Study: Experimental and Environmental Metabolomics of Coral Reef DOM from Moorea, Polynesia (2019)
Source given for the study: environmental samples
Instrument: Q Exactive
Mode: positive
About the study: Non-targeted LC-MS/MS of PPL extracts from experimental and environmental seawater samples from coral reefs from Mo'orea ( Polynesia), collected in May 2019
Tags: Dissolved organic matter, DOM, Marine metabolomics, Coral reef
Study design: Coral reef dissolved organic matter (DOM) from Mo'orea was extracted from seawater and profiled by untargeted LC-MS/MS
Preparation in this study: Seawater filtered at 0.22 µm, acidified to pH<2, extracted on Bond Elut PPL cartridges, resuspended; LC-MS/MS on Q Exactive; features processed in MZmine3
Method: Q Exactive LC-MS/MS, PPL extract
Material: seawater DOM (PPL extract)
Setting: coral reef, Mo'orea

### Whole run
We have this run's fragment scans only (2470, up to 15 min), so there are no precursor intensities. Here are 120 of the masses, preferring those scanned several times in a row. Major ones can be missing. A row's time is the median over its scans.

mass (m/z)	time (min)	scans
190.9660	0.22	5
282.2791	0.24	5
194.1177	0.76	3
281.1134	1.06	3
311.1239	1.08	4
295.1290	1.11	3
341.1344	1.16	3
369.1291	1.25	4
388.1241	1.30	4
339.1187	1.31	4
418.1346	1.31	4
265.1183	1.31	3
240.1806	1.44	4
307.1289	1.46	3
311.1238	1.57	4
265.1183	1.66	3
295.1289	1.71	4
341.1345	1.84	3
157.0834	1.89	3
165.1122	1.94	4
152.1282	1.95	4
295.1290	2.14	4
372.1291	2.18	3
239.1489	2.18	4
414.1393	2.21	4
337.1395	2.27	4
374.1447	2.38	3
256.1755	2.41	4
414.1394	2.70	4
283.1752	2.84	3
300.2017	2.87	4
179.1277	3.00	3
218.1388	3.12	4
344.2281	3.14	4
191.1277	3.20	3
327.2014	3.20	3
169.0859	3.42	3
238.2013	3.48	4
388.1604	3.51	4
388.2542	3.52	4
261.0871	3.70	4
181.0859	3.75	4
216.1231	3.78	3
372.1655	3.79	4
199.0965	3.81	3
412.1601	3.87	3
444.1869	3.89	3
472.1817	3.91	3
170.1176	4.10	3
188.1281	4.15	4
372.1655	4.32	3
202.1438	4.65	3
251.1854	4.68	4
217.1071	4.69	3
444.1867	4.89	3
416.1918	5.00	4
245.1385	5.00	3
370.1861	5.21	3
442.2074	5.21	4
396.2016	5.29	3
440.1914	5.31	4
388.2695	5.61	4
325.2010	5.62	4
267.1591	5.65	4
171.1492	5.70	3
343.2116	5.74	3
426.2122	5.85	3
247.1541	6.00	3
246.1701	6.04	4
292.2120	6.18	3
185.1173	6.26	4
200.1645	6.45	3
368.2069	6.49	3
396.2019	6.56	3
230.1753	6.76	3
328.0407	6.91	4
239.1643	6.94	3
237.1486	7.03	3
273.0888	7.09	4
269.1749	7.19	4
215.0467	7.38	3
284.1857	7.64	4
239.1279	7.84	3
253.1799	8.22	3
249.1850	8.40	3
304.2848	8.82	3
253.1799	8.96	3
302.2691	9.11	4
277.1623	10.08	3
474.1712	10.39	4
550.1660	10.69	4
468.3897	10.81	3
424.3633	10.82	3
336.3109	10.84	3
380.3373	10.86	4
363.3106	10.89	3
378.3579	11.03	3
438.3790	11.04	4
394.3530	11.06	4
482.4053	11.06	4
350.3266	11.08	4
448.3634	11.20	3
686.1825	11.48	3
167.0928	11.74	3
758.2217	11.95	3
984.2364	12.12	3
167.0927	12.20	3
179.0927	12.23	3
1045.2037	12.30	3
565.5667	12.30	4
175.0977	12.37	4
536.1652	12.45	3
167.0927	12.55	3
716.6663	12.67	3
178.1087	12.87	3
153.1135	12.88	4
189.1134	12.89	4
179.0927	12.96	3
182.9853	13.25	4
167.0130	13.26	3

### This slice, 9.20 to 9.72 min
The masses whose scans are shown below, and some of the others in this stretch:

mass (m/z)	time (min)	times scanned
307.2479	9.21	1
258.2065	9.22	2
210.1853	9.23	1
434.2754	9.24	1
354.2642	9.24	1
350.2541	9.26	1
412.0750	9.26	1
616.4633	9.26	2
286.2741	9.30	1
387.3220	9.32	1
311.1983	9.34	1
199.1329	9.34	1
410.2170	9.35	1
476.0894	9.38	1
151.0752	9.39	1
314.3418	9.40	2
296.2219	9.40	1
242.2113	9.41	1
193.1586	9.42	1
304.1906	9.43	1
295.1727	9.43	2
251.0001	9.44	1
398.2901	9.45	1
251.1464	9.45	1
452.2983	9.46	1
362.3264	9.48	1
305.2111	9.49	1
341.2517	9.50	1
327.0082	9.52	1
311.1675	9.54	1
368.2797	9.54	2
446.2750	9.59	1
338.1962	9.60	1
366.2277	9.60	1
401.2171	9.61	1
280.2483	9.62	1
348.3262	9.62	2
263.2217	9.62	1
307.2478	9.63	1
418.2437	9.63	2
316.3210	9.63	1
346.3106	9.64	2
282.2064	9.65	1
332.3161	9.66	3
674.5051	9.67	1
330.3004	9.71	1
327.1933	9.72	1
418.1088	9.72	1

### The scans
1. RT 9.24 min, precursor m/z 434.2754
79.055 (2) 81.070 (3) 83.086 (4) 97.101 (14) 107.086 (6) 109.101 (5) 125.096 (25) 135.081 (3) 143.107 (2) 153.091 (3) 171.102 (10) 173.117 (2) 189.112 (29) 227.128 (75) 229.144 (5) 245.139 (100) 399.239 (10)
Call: Ion C21H40NO8+, likely [M+NH4]+ of C21H36O8; structure open. (p = 0.96).
Peak assignments: 83.086 = C6H11+; 97.101 = C7H13+; 107.086 = C8H11+; 109.101 = C8H13+; 125.096 = C8H13O+; 171.102 = C9H15O3+; 189.112 = C9H17O4+; 227.128 = C12H19O4+; 229.144 = C12H21O4+; 245.139 = C12H21O5+; 399.239 = C21H35O7+

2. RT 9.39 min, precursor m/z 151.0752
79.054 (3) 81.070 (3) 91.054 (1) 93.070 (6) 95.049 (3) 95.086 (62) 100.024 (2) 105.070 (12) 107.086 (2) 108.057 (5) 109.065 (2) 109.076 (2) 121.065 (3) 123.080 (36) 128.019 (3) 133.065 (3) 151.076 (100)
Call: Composition C9H11O2+; not identified further. (p = 1.00).
Peak assignments: 79.054 = C6H7+; 81.070 = C6H9+; 93.070 = C7H9+; 95.049 = C6H7O+; 95.086 = C7H11+; 105.070 = C8H9+; 121.065 = C8H9O+; 123.080 = C8H11O+; 133.065 = C9H9O+; 151.076 = C9H11O2+ (precursor)

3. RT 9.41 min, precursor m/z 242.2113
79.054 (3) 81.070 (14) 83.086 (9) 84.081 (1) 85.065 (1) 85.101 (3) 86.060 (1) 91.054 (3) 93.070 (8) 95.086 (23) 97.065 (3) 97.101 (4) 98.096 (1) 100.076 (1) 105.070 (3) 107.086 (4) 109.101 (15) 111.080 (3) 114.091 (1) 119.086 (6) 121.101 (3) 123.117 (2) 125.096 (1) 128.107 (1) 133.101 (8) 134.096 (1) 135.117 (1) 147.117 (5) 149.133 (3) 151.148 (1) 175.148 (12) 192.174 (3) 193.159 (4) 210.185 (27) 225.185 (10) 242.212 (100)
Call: Composition C14H28NO2+; not identified further. (p = 1.00).
Peak assignments: 79.054 = C6H7+; 81.070 = C6H9+; 83.086 = C6H11+; 85.065 = C5H9O+; 85.101 = C6H13+; 91.054 = C7H7+; 93.070 = C7H9+; 95.086 = C7H11+; 97.065 = C6H9O+; 97.101 = C7H13+; 100.076 = C5H10NO+; 105.070 = C8H9+; 107.086 = C8H11+; 109.101 = C8H13+; 111.080 = C7H11O+; 114.091 = C6H12NO+; 119.086 = C9H11+; 121.101 = C9H13+; 123.117 = C9H15+; 125.096 = C8H13O+; 133.101 = C10H13+; 147.117 = C11H15+; 149.133 = C11H17+; 151.148 = C11H19+; 175.148 = C13H19+; 192.174 = C13H22N+; 193.159 = C13H21O+; 210.185 = C13H24NO+; 225.185 = C14H25O2+; 242.212 = C14H28NO2+ (precursor)

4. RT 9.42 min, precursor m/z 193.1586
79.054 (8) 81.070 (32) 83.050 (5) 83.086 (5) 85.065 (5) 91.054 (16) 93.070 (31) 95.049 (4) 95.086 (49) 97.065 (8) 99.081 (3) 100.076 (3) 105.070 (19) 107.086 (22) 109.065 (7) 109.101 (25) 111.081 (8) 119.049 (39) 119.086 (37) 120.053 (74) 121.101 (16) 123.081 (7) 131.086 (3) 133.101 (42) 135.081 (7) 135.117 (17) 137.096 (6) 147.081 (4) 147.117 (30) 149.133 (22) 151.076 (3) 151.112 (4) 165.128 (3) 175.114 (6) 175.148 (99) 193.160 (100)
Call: Composition C13H21O+; not identified further. May be an in-source fragment. (p = 1.00).
Peak assignments: 79.054 = C6H7+; 81.070 = C6H9+; 83.050 = C5H7O+; 83.086 = C6H11+; 85.065 = C5H9O+; 91.054 = C7H7+; 93.070 = C7H9+; 95.086 = C7H11+; 97.065 = C6H9O+; 105.070 = C8H9+; 107.086 = C8H11+; 109.065 = C7H9O+; 109.101 = C8H13+; 111.081 = C7H11O+; 119.086 = C9H11+; 121.101 = C9H13+; 123.081 = C8H11O+; 133.101 = C10H13+; 135.081 = C9H11O+; 135.117 = C10H15+; 137.096 = C9H13O+; 147.117 = C11H15+; 149.133 = C11H17+; 175.148 = C13H19+; 193.160 = C13H21O+ (precursor)

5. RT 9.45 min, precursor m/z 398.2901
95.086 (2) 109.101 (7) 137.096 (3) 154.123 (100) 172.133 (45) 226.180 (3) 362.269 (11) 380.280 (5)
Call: Ion C22H40NO5+, likely [M+H]+ of C22H39NO5; structure open. (p = 0.99). Class: Fatty Acyls.
Peak assignments: 109.101 = C8H13+; 154.123 = C9H16NO+; 172.133 = C9H18NO2+; 362.269 = C22H36NO3+; 380.280 = C22H38NO4+
Chance of each structure for C22H39NO5 [M+H]+: O=C(O)CCCCCCCCCCCC(=O)NCC1(CC(=O)O)CCCCC1 (in silico), p=10%; not listed, p=90%

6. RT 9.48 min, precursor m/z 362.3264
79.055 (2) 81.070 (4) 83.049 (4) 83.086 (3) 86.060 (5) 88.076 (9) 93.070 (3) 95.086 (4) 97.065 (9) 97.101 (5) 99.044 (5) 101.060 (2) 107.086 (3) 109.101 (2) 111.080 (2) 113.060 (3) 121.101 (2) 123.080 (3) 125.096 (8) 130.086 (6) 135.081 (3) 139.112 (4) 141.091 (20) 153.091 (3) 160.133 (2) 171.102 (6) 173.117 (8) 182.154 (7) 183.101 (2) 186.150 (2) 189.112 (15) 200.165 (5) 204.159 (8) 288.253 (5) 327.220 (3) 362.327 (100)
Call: Best ion formula, uncertain: C20H44NO4+. (p = 0.83).
Peak assignments: 79.055 = C6H7+; 81.070 = C6H9+; 83.049 = C5H7O+; 83.086 = C6H11+; 86.060 = C4H8NO+; 88.076 = C4H10NO+; 93.070 = C7H9+; 95.086 = C7H11+; 97.065 = C6H9O+; 97.101 = C7H13+; 99.044 = C5H7O2+; 101.060 = C5H9O2+; 107.086 = C8H11+; 109.101 = C8H13+; 111.080 = C7H11O+; 113.060 = C6H9O2+; 121.101 = C9H13+; 123.080 = C8H11O+; 125.096 = C8H13O+; 130.086 = C6H12NO2+; 135.081 = C9H11O+; 139.112 = C9H15O+; 141.091 = C8H13O2+; 153.091 = C9H13O2+; 160.133 = C8H18NO2+; 171.102 = C9H15O3+; 173.117 = C9H17O3+; 182.154 = C11H20NO+; 186.150 = C10H20NO2+; 189.112 = C9H17O4+; 204.159 = C10H22NO3+; 288.253 = C16H34NO3+; 362.327 = C20H44NO4+ (precursor)

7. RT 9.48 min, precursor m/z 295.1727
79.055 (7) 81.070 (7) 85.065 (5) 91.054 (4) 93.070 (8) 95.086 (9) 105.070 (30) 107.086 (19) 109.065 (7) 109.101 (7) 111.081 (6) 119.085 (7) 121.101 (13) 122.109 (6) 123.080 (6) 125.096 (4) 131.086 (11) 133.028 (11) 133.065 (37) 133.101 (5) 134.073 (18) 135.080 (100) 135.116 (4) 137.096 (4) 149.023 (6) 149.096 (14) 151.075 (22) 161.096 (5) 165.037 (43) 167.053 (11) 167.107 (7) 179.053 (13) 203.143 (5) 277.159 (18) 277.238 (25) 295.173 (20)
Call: Composition C17H27O2S+; not identified further. (p = 0.91).
Peak assignments: 79.055 = C6H7+; 81.070 = C6H9+; 85.065 = C5H9O+; 91.054 = C7H7+; 93.070 = C7H9+; 95.086 = C7H11+; 105.070 = C8H9+; 107.086 = C8H11+; 109.065 = C7H9O+; 109.101 = C8H13+; 111.081 = C7H11O+; 119.085 = C9H11+; 121.101 = C9H13+; 123.080 = C8H11O+; 125.096 = C8H13O+; 131.086 = C10H11+; 133.028 = C8H5O2+; 133.065 = C9H9O+; 133.101 = C10H13+; 134.073 = C9H10O+•; 135.080 = C9H11O+; 135.116 = C10H15+; 137.096 = C9H13O+; 149.096 = C10H13O+; 151.075 = C9H11O2+; 161.096 = C11H13O+; 165.037 = C9H9OS+; 167.053 = C9H11OS+; 167.107 = C10H15O2+; 179.053 = C10H11OS+; 203.143 = C14H19O+; 295.173 = C17H27O2S+ (precursor)

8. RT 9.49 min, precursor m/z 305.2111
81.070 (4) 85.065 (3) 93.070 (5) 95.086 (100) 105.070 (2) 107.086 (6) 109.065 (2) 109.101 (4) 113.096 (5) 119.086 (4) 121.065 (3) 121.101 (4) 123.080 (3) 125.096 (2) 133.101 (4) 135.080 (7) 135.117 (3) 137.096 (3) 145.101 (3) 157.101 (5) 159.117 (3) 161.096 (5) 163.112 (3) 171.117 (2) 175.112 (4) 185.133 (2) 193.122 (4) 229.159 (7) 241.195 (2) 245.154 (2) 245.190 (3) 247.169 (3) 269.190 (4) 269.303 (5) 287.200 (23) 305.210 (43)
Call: Composition C19H29O3+; not identified further. (p = 1.00).
Peak assignments: 93.070 = C7H9+; 95.086 = C7H11+; 107.086 = C8H11+; 113.096 = C7H13O+; 119.086 = C9H11+; 133.101 = C10H13+; 135.080 = C9H11O+; 157.101 = C12H13+; 161.096 = C11H13O+; 175.112 = C12H15O+; 229.159 = C16H21O+; 287.200 = C19H27O2+; 305.210 = C19H29O3+ (precursor)

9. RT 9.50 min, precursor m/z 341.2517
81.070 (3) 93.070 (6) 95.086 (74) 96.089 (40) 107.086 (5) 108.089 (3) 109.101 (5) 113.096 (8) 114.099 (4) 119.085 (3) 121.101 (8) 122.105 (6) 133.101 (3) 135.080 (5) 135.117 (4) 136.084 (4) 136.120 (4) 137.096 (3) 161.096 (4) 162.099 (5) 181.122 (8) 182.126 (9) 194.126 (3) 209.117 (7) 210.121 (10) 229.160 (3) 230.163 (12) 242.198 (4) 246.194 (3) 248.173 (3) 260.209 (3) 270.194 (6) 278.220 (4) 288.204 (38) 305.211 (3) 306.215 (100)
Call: Composition C19H34NO4+; not identified further. What was isolated is the M+1 isotope of that ion.

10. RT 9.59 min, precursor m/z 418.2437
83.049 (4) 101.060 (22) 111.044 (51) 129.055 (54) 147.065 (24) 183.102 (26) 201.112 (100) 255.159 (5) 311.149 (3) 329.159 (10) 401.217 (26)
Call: [M+NH4]+ of C20H32O8. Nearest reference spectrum (AA-BD)2 cylic, C1CCCOC(=O)CCCCC(=O)OCCCCOC(=O)CCCCC(=O)O1; the fit is partial, so an isomer is as likely.
Peak assignments: 83.049 = C5H7O+; 101.060 = C5H9O2+; 111.044 = C6H7O2+; 129.055 = C6H9O3+; 147.065 = C6H11O4+; 183.102 = C10H15O3+; 201.112 = C10H17O4+; 255.159 = C14H23O4+; 401.217 = C20H33O8+

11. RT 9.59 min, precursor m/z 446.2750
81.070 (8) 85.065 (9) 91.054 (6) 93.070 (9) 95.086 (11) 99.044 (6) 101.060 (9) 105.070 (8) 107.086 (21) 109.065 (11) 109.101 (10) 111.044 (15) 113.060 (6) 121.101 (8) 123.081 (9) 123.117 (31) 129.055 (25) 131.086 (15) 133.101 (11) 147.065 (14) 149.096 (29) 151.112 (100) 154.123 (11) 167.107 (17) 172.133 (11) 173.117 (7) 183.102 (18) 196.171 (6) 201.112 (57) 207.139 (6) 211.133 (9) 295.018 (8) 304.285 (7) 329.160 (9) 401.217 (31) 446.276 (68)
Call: Ion C22H40NO8+, likely [M+NH4]+ of C22H36O8; structure open. (p = 0.95).
Peak assignments: 81.070 = C6H9+; 85.065 = C5H9O+; 91.054 = C7H7+; 93.070 = C7H9+; 95.086 = C7H11+; 99.044 = C5H7O2+; 101.060 = C5H9O2+; 105.070 = C8H9+; 107.086 = C8H11+; 109.065 = C7H9O+; 109.101 = C8H13+; 111.044 = C6H7O2+; 113.060 = C6H9O2+; 121.101 = C9H13+; 123.081 = C8H11O+; 123.117 = C9H15+; 129.055 = C6H9O3+; 131.086 = C10H11+; 133.101 = C10H13+; 147.065 = C6H11O4+; 149.096 = C10H13O+; 151.112 = C10H15O+; 154.123 = C9H16NO+; 167.107 = C10H15O2+; 172.133 = C9H18NO2+; 173.117 = C9H17O3+; 183.102 = C10H15O3+; 201.112 = C10H17O4+; 207.139 = C13H19O2+; 211.133 = C12H19O3+; 329.160 = C16H25O7+; 401.217 = C20H33O8+; 446.276 = C22H40NO8+ (precursor)

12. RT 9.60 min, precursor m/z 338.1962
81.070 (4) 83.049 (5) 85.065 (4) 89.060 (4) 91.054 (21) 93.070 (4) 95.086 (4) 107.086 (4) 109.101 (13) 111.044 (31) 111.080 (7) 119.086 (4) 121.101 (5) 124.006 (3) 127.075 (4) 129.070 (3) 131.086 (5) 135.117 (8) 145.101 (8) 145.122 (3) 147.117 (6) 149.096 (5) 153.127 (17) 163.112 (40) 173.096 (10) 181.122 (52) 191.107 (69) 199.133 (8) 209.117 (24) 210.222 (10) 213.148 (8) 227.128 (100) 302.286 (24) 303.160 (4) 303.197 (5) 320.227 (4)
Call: Ion C18H28NO5+, likely [M+NH4]+ of C18H24O5; structure open. (p = 0.99).
Peak assignments: 81.070 = C6H9+; 83.049 = C5H7O+; 91.054 = C7H7+; 93.070 = C7H9+; 95.086 = C7H11+; 109.101 = C8H13+; 111.044 = C6H7O2+; 111.080 = C7H11O+; 119.086 = C9H11+; 121.101 = C9H13+; 131.086 = C10H11+; 135.117 = C10H15+; 145.101 = C11H13+; 147.117 = C11H15+; 149.096 = C10H13O+; 153.127 = C10H17O+; 163.112 = C11H15O+; 173.096 = C12H13O+; 181.122 = C11H17O2+; 191.107 = C12H15O2+; 199.133 = C11H19O3+; 209.117 = C12H17O3+; 213.148 = C12H21O3+; 227.128 = C12H19O4+; 303.160 = C18H23O4+

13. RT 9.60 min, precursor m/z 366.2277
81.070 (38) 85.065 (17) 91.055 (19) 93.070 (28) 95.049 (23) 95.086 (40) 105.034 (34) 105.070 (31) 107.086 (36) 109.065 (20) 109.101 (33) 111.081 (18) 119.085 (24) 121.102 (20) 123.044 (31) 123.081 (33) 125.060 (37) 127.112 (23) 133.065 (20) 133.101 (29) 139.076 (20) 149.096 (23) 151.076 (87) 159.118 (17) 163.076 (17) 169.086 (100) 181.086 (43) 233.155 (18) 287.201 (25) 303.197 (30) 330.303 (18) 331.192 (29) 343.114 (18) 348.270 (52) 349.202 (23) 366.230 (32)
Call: Ion C20H32NO5+, likely [M+NH4]+ of C20H28O5; structure open. (p = 0.98).
Peak assignments: 81.070 = C6H9+; 85.065 = C5H9O+; 91.055 = C7H7+; 93.070 = C7H9+; 95.049 = C6H7O+; 95.086 = C7H11+; 105.034 = C7H5O+; 105.070 = C8H9+; 107.086 = C8H11+; 109.065 = C7H9O+; 109.101 = C8H13+; 111.081 = C7H11O+; 119.085 = C9H11+; 121.102 = C9H13+; 123.044 = C7H7O2+; 123.081 = C8H11O+; 125.060 = C7H9O2+; 127.112 = C8H15O+; 133.065 = C9H9O+; 133.101 = C10H13+; 139.076 = C8H11O2+; 149.096 = C10H13O+; 151.076 = C9H11O2+; 159.118 = C12H15+; 163.076 = C10H11O2+; 169.086 = C9H13O3+; 181.086 = C10H13O3+; 287.201 = C19H27O2+; 349.202 = C20H29O5+; 366.230 = C20H32NO5+ (precursor)

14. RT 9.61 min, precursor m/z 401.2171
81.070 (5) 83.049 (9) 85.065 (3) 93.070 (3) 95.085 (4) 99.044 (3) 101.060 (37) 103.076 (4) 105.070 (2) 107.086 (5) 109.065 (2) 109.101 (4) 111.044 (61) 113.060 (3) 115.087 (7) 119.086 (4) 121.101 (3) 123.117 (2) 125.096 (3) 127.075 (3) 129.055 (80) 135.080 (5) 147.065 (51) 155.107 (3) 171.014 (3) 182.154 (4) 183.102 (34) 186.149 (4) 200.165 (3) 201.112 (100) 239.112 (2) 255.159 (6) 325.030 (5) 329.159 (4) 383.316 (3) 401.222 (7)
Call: Elutes with scan 10, and the two masses fit one molecule, C20H32O8, as [M+NH4]+ there and [M+H]+ here. That would make the ion C20H33O8+.
Peak assignments: 81.070 = C6H9+; 83.049 = C5H7O+; 101.060 = C5H9O2+; 107.086 = C8H11+; 111.044 = C6H7O2+; 129.055 = C6H9O3+; 135.080 = C9H11O+; 147.065 = C6H11O4+; 183.102 = C10H15O3+; 201.112 = C10H17O4+; 255.159 = C14H23O4+

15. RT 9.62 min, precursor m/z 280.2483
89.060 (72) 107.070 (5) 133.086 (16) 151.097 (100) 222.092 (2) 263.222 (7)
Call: Ion C14H34NO4+, likely [M+NH4]+ of C14H30O4; structure open. (p = 0.99). Class: Organooxygen compounds.
Peak assignments: 107.070 = C4H11O3+; 151.097 = C6H15O4+; 263.222 = C14H31O4+
Chance of each structure for C14H30O4 [M+NH4]+: 2-[2-(2-octoxyethoxy)ethoxy]ethanol, CCCCCCCCOCCOCCOCCO, p=43%; not listed, p=57%

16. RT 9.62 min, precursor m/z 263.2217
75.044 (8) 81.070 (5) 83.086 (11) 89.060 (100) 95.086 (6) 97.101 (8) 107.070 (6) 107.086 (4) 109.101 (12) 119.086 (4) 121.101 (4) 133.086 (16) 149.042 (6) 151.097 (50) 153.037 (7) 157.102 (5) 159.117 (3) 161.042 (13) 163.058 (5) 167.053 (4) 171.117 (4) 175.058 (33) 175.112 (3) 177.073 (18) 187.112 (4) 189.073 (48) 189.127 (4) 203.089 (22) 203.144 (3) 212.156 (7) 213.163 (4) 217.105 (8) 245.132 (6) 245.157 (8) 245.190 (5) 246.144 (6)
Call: Comes out with scan 15, and the two masses fit one molecule, C14H30O4, as [M+NH4]+ there and [M+H]+ here. That would make the ion C14H31O4+.
Peak assignments: 75.044 = C3H7O2+; 81.070 = C6H9+; 83.086 = C6H11+; 95.086 = C7H11+; 97.101 = C7H13+; 107.070 = C4H11O3+; 107.086 = C8H11+; 109.101 = C8H13+; 119.086 = C9H11+; 151.097 = C6H15O4+
Chance of each structure for C14H30O4 [M+H]+: 2-[2-(2-octoxyethoxy)ethoxy]ethanol, CCCCCCCCOCCOCCOCCO, p=14%; not listed, p=86%

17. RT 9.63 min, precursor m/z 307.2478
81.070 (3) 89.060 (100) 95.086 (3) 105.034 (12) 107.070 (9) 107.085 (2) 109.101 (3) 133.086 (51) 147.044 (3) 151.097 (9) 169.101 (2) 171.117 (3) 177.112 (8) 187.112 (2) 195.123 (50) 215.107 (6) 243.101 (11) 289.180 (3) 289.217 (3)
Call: Ion C16H35O5+, likely [M+H]+ of C16H34O5; structure open. (p = 0.99). Class: Organooxygen compounds.
Peak assignments: 89.060 = C4H9O2+; 107.070 = C4H11O3+; 133.086 = C6H13O3+; 151.097 = C6H15O4+; 177.112 = C8H17O4+; 195.123 = C8H19O5+
Chance of each structure for C16H34O5 [M+H]+: CCCCCCCCOCCOCCOCCOCCO, p=28%; not listed, p=72%

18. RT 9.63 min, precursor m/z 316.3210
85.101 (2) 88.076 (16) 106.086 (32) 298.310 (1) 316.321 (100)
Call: Composition C19H42NO2+; not identified further. (p = 1.00).
Peak assignments: 85.101 = C6H13+; 298.310 = C19H40NO+; 316.321 = C19H42NO2+ (precursor)

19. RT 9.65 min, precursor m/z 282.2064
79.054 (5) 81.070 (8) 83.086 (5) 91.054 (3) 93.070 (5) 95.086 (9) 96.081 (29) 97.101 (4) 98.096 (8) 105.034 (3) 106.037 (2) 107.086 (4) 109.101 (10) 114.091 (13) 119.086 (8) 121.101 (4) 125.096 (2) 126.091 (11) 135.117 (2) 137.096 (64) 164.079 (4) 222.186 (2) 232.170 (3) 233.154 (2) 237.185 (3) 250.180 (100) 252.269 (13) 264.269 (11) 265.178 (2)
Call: Composition C16H28NO3+; not identified further. (p = 0.99).
Peak assignments: 79.054 = C6H7+; 81.070 = C6H9+; 83.086 = C6H11+; 93.070 = C7H9+; 95.086 = C7H11+; 96.081 = C6H10N+; 97.101 = C7H13+; 98.096 = C6H12N+; 109.101 = C8H13+; 114.091 = C6H12NO+; 119.086 = C9H11+; 126.091 = C7H12NO+; 137.096 = C9H13O+; 250.180 = C15H24NO2+

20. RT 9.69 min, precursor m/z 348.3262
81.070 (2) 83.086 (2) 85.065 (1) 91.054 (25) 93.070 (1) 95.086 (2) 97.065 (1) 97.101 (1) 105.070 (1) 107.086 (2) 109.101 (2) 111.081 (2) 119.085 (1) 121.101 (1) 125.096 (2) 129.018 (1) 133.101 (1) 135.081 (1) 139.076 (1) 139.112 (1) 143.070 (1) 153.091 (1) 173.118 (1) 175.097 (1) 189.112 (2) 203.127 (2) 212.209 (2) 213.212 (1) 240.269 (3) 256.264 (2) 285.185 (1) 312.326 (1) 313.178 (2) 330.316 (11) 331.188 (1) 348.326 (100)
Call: Composition C23H42NO+; not identified further. (p = 0.99).
Peak assignments: 81.070 = C6H9+; 83.086 = C6H11+; 85.065 = C5H9O+; 91.054 = C7H7+; 95.086 = C7H11+; 97.065 = C6H9O+; 97.101 = C7H13+; 107.086 = C8H11+; 109.101 = C8H13+; 111.081 = C7H11O+; 125.096 = C8H13O+; 133.101 = C10H13+; 135.081 = C9H11O+; 240.269 = C16H34N+; 256.264 = C16H34NO+; 330.316 = C23H40N+; 348.326 = C23H42NO+ (precursor)

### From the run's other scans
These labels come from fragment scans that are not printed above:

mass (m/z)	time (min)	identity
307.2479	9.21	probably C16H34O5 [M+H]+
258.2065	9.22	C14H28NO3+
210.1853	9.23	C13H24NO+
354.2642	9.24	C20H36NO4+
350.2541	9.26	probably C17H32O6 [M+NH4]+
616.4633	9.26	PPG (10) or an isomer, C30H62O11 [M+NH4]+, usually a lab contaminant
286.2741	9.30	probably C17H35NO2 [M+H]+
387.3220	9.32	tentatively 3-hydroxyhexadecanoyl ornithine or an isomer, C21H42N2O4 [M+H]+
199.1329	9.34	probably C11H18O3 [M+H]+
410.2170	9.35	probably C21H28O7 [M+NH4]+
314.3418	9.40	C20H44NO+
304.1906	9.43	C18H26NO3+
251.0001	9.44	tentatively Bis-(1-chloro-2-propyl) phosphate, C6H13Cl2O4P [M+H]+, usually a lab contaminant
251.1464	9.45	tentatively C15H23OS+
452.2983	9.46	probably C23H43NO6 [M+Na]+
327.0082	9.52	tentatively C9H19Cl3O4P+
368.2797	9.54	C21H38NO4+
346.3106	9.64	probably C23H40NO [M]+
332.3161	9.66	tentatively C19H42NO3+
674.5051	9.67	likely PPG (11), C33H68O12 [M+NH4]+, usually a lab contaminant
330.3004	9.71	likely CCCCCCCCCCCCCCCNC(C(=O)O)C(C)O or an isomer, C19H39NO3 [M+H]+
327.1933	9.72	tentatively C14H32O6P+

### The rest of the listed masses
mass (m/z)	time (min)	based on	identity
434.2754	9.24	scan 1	probably C21H36O8 [M+NH4]+
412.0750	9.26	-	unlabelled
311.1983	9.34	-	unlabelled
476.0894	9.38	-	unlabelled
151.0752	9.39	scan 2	C9H11O2+
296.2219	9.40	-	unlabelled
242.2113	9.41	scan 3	C14H28NO2+
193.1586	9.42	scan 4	C13H21O+
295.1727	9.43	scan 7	C17H27O2S+
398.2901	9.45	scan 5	probably C22H39NO5 [M+H]+
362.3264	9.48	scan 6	tentatively C20H44NO4+
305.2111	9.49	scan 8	C19H29O3+
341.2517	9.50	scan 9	perhaps an isotope peak of C19H34NO4+
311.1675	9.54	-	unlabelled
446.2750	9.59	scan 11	probably C22H36O8 [M+NH4]+
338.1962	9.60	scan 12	probably C18H24O5 [M+NH4]+
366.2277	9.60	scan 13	probably C20H28O5 [M+NH4]+
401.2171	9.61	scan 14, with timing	probably [M+H]+ of the molecule that gives 418.2437 (tentatively (AA-BD)2 cylic or an isomer), usually a lab contaminant
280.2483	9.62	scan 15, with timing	probably [M+NH4]+ of the molecule that gives 263.2217 (C14H30O4)
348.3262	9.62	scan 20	C23H42NO+
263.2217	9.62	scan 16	probably C14H30O4 [M+H]+
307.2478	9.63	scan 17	probably C16H34O5 [M+H]+
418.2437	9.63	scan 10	tentatively (AA-BD)2 cylic or an isomer, C20H32O8 [M+NH4]+, usually a lab contaminant
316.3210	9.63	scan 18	C19H42NO2+
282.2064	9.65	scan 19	C16H28NO3+
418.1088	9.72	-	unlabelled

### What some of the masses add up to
- At 9.62 min, 2 masses probably come from one molecule, C14H30O4: 263.2217 [M+H]+ and 280.2483 [M+NH4]+.
- At 9.63 min, 2 masses probably come from one molecule, tentatively (AA-BD)2 cylic or an isomer (C20H32O8), usually a lab contaminant: 418.2437 [M+NH4]+ and 401.2171 [M+H]+.